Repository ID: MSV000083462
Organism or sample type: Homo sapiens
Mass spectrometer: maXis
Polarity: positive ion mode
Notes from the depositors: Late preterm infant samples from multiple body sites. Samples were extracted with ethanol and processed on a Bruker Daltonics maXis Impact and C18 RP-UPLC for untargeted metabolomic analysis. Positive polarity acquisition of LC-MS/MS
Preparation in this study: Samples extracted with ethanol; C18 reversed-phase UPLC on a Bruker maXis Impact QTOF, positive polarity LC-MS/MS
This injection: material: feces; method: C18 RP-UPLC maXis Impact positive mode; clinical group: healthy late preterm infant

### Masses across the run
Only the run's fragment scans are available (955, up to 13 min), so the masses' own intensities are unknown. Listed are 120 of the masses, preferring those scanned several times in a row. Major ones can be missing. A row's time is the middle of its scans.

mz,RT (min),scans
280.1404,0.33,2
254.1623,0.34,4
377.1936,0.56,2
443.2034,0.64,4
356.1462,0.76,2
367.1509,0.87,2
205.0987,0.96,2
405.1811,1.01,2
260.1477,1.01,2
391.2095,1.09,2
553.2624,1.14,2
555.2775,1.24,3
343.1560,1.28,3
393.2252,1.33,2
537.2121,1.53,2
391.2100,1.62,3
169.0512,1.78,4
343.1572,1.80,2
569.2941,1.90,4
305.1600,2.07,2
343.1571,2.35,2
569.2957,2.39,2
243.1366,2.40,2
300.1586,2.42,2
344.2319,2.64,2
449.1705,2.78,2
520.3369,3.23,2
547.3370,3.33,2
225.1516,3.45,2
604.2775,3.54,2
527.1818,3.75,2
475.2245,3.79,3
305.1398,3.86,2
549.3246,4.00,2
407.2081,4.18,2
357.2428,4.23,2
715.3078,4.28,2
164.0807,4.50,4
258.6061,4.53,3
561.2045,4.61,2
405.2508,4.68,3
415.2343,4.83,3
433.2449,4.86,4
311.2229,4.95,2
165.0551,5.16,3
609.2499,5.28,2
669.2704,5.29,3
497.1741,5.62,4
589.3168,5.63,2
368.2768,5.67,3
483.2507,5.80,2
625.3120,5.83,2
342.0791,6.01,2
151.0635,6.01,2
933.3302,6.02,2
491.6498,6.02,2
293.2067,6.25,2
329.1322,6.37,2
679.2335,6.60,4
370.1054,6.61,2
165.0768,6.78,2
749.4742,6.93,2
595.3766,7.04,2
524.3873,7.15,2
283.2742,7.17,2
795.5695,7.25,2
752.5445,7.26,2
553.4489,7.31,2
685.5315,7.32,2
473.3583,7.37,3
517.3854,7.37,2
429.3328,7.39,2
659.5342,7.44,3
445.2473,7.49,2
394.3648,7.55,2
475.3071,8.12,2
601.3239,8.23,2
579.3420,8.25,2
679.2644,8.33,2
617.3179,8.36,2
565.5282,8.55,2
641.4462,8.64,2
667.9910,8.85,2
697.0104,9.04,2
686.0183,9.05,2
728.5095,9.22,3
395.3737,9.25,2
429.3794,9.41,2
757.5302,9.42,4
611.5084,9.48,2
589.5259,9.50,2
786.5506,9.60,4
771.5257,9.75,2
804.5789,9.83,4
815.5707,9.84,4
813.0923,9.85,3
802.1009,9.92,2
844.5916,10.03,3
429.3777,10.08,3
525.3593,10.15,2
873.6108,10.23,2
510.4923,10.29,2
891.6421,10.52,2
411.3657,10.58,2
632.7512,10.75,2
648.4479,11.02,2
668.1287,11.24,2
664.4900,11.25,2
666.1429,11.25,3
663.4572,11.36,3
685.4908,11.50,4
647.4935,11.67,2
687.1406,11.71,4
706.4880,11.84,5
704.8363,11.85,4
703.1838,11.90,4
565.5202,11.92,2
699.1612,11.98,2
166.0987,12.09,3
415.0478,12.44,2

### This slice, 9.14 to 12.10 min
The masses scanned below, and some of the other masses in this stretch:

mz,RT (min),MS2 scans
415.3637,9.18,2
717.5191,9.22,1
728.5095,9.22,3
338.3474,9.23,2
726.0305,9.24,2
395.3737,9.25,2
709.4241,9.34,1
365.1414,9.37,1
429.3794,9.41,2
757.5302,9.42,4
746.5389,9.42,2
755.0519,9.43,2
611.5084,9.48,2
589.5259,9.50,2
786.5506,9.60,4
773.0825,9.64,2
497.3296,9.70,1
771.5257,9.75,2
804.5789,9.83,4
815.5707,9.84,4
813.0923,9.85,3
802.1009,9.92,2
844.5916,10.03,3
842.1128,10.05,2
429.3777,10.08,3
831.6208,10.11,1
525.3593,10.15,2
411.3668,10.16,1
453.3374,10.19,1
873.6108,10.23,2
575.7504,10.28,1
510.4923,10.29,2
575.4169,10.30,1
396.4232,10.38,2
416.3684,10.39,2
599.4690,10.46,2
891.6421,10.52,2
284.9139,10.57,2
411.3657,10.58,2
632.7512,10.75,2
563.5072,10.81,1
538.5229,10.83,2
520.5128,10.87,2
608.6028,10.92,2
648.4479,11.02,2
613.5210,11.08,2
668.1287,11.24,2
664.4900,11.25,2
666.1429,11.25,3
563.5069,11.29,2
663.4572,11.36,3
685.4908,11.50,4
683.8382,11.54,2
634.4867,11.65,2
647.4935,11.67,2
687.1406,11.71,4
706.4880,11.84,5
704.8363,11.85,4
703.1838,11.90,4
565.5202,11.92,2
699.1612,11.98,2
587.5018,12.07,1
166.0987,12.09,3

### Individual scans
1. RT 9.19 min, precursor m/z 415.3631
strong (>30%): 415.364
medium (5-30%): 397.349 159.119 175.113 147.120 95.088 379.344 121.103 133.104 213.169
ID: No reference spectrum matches. Formula: undetermined. Mass differences fit 2 H2O to 379.344. By mass alone: 121.103 C9H13+.

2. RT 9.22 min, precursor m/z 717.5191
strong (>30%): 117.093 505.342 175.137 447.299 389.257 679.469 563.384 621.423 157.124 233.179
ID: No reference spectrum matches. Tentative formulas, best first: C38H74N2O8P+, score 0.12.

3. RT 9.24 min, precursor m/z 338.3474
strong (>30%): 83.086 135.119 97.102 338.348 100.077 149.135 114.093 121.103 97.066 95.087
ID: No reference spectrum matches. Formula: undetermined. By mass alone: 135.119 C10H15+, 121.103 C9H13+, 114.093 C6H12NO+, 97.102 C7H13+, 95.087 C7H11+, 83.086 C6H11+.

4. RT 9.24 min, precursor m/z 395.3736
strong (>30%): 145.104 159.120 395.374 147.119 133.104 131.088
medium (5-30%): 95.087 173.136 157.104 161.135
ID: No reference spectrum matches. Formula: undetermined. By mass alone: 95.087 C7H11+.

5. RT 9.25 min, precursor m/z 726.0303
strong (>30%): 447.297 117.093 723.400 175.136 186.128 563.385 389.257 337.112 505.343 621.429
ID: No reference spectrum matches. Formula: undetermined. By mass alone: 117.093 C6H13O2+.

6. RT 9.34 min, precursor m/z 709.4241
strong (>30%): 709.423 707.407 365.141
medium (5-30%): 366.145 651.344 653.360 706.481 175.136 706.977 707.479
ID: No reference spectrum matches. Formula: undetermined. Mass differences fit C4H8 to 653.360.

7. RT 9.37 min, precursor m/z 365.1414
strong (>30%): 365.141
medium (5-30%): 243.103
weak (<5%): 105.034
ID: Tentative composition C22H21O5+. Possibly formed in the source. (p = 0.64).
Assigned peaks: 105.034 = C7H5O+ | 243.103 = C15H15O3+ | 365.141 = C22H21O5+ precursor

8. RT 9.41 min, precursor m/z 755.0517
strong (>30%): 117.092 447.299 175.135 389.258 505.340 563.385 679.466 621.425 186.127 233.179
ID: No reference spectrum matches. Formula: undetermined.

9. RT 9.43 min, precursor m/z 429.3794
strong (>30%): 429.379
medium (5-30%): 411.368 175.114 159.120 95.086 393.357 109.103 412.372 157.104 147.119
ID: [M+H]+ of C29H48O2; a weak lead is CCC(CCC(C)C1CCC2C3C(=O)C=C4CC(O)CCC4(C)C3CCC12C)C(C)C or something close to it. (p = 0.51). Likely class: Steroids and steroid derivatives.
Candidates for C29H48O2 [M+H]+, with the chance of each: CCC(CCC(C)C1CCC2C3C(=O)C=C4CC(O)CCC4(C)C3CCC12C)C(C)C (24%) | 6alpha-hydroxystigmast-4-en-3-one, CCC(CCC(C)C1CCC2C3CC(O)C4=CC(=O)CCC4(C)C3CCC12C)C(C)C (10%) | CCC(CCC(C)C1CCC2C3C(C=O)=C4CC(O)CCC4(C)C3CCC12C)C(C)C (5%) | something else (61%)
Assigned peaks: 95.086 = C7H11+ | 109.103 = C8H13+ | 147.119 = C11H15+ | 157.104 = C12H13+ | 175.114 = C12H15O+ | 393.357 = C29H45+ (loss of 2 H2O) | 411.368 = C29H47O+ (loss of H2O) | 429.379 = C29H49O2+ precursor

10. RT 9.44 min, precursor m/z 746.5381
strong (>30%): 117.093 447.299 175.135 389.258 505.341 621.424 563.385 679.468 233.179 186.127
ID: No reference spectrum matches. Tentative formulas, best first: C40H76NO11+, score 0.08.

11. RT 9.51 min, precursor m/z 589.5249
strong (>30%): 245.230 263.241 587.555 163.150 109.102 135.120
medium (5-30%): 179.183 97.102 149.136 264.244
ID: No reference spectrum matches. Formula: undetermined. By mass alone: 163.150 C12H19+, 109.102 C8H13+, 97.102 C7H13+.

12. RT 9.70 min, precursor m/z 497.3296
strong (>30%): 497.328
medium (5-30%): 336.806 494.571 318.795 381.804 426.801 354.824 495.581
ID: Ion formula C29H46NaO5+; adduct and structure open. Another ion of the same compound would help confirm this.

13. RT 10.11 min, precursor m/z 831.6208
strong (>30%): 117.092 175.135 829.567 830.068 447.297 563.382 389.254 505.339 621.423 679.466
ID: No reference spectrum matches. Formula: undetermined.

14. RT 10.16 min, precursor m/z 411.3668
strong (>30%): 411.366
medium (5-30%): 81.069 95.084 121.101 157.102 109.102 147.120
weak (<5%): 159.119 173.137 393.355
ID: Ion formula C29H47O+; adduct and structure open. This scan alone may not settle the call. (p = 0.90).
Candidates for C29H46O [M+H]+, with the chance of each: CC(=CCC(C)C1CC1C)C1CCC2C3CC=C4CC(O)CCC4(C)C3CCC12C (5%) | C=C(C(C)C)C1CC1C(C)C1CCC2C3CC=C4CC(O)CCC4(C)C3CCC12C (4%) | 22-Dehydroclerosterol, C=C(C)C(C=CC(C)C1CCC2C3CC=C4CC(O)CCC4(C)C3CCC12C)CC (4%) | CC(C)=C1C(C)C1CC(C)C1CCC2C3CC=C4CC(O)CCC4(C)C3CCC12C (3%) | something else (84%)
Assigned peaks: 81.069 = C6H9+ | 95.084 = C7H11+ | 109.102 = C8H13+ | 121.101 = C9H13+ | 157.102 = C12H13+ | 159.119 = C12H15+ | 393.355 = C29H45+ (loss of H2O) | 411.366 = C29H47O+ precursor

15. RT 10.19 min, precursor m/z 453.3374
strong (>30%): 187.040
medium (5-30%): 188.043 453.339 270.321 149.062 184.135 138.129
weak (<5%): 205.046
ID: Tentative composition C28H46NaO3+.

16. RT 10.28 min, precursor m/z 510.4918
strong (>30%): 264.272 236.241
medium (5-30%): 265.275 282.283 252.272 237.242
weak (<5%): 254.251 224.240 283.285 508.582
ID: A weak lead: Cer 32:1;O2, C32H63NO3, [M+H]+. (p = 0.59).
Assigned peaks: 236.241 = C16H30N+ | 252.272 = C17H34N+ | 254.251 = C16H32NO+ | 264.272 = C18H34N+ | 282.283 = C18H36NO+

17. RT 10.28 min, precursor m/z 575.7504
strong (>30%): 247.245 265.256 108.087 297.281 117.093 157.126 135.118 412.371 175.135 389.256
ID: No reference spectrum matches. Formula: undetermined. By mass alone: 135.118 C10H15+.

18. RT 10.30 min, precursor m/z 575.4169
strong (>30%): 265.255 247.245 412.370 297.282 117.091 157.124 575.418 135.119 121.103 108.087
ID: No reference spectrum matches. Tentative formulas, best first: C31H59O9+, score 0.61. If right, neutral C31H58O9, [M+H]+. If C31H59O9+: peaks explained: 297.282 C19H37O2+, 265.255 C18H33O+, 247.245 C18H31+, 157.124 C9H17O2+, 135.119 C10H15+, 121.103 C9H13+, 117.091 C6H13O2+.

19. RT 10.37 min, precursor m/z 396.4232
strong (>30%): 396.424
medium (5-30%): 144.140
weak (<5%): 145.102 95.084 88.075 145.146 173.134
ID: C26H54NO+; most likely C26H53NO as [M+H]+. No structure assigned. (p = 0.70).
Candidates for C26H53NO [M+H]+, with the chance of each: 16-methyl-N-octylheptadecanamide, CCCCCCCCNC(=O)CCCCCCCCCCCCCCC(C)C (9%) | N-octadecyloctanamide, CCCCCCCCCCCCCCCCCCNC(=O)CCCCCCC (4%) | something else (87%)
Assigned peaks: 88.075 = C4H10NO+ | 95.084 = C7H11+ | 144.140 = C8H18NO+ | 396.424 = C26H54NO+ precursor

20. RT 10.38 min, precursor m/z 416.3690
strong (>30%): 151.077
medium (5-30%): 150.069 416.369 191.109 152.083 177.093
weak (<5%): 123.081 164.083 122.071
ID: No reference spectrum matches. Tentative formulas, best first: C24H50NO4+, score 0.13.

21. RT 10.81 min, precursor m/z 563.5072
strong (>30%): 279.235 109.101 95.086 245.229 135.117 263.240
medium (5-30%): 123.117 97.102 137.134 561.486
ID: Tentative composition C36H67O4+. (p = 0.89). Likely class: Fatty Acyls.
Assigned peaks: 95.086 = C7H11+ | 97.102 = C7H13+ | 109.101 = C8H13+ | 123.117 = C9H15+ | 135.117 = C10H15+ | 137.134 = C10H17+ | 245.229 = C18H29+ | 263.240 = C18H31O+ | 279.235 = C18H31O2+

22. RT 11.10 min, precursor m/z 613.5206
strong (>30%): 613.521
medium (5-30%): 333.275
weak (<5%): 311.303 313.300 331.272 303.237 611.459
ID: Tentative composition C38H70NaO4+. This scan alone may not settle the call.

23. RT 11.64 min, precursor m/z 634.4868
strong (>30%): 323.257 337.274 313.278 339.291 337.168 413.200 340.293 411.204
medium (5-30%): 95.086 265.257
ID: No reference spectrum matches. Formula: undetermined.

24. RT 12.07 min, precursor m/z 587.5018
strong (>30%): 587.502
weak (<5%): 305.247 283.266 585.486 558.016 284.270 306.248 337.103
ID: Tentative composition C36H68NaO4+. (p = 0.76).
Assigned peaks: 283.266 = C18H35O2+ | 587.502 = C36H68NaO4+ precursor

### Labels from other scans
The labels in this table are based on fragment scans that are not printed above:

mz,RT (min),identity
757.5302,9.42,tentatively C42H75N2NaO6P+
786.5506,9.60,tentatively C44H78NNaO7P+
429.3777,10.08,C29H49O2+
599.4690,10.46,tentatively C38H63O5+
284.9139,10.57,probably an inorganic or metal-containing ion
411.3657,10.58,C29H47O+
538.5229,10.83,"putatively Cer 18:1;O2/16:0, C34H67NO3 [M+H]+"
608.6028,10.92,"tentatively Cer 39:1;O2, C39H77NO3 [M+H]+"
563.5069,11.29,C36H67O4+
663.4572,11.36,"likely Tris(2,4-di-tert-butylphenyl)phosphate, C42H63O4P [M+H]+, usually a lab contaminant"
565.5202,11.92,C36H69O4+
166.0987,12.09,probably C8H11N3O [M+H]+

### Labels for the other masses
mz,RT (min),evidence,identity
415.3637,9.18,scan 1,not assigned
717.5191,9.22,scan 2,not assigned
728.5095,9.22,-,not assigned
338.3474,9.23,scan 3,not assigned
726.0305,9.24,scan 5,not assigned
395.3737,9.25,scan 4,not assigned
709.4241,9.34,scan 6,not assigned
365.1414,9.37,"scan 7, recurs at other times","tentatively C22H21O5+ (perhaps background, or a peak's tail)"
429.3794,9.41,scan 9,"tentatively CCC(CCC(C)C1CCC2C3C(=O)C=C4CC(O)CCC4(C)C3CCC12C)C(C)C or an isomer, C29H48O2 [M+H]+"
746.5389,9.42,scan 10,not assigned
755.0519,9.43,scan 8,not assigned
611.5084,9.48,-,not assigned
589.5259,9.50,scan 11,not assigned
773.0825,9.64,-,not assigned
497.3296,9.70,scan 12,probably C29H46NaO5+
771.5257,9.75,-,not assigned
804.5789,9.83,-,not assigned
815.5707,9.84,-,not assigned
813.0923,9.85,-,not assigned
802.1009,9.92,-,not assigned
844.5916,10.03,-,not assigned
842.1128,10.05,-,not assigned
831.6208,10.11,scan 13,not assigned
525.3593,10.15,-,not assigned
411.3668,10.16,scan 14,probably C29H47O+
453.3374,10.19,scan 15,tentatively C28H46NaO3+
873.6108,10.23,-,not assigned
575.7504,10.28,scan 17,not assigned
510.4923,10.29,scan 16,"tentatively Cer 32:1;O2, C32H63NO3 [M+H]+"
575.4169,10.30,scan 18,not assigned
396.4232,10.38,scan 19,probably C26H53NO [M+H]+
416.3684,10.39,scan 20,not assigned
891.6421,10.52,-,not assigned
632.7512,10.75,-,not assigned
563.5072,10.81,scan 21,tentatively C36H67O4+
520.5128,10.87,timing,probably [M+H-H2O]+ of the molecule that gives 538.5229 (putatively Cer 18:1;O2/16:0)
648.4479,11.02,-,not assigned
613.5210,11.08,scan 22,tentatively C38H70NaO4+
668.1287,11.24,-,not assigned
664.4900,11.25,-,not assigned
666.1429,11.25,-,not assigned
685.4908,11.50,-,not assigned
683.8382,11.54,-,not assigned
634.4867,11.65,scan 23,not assigned
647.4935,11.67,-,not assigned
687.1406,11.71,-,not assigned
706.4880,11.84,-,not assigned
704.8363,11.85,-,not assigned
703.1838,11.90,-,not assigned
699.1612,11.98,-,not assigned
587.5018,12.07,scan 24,tentatively C36H68NaO4+

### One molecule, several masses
- At 10.83 min, 2 masses probably come from one molecule, putatively Cer 18:1;O2/16:0 (C34H67NO3): 538.5229 [M+H]+ and 520.5128 [M+H-H2O]+.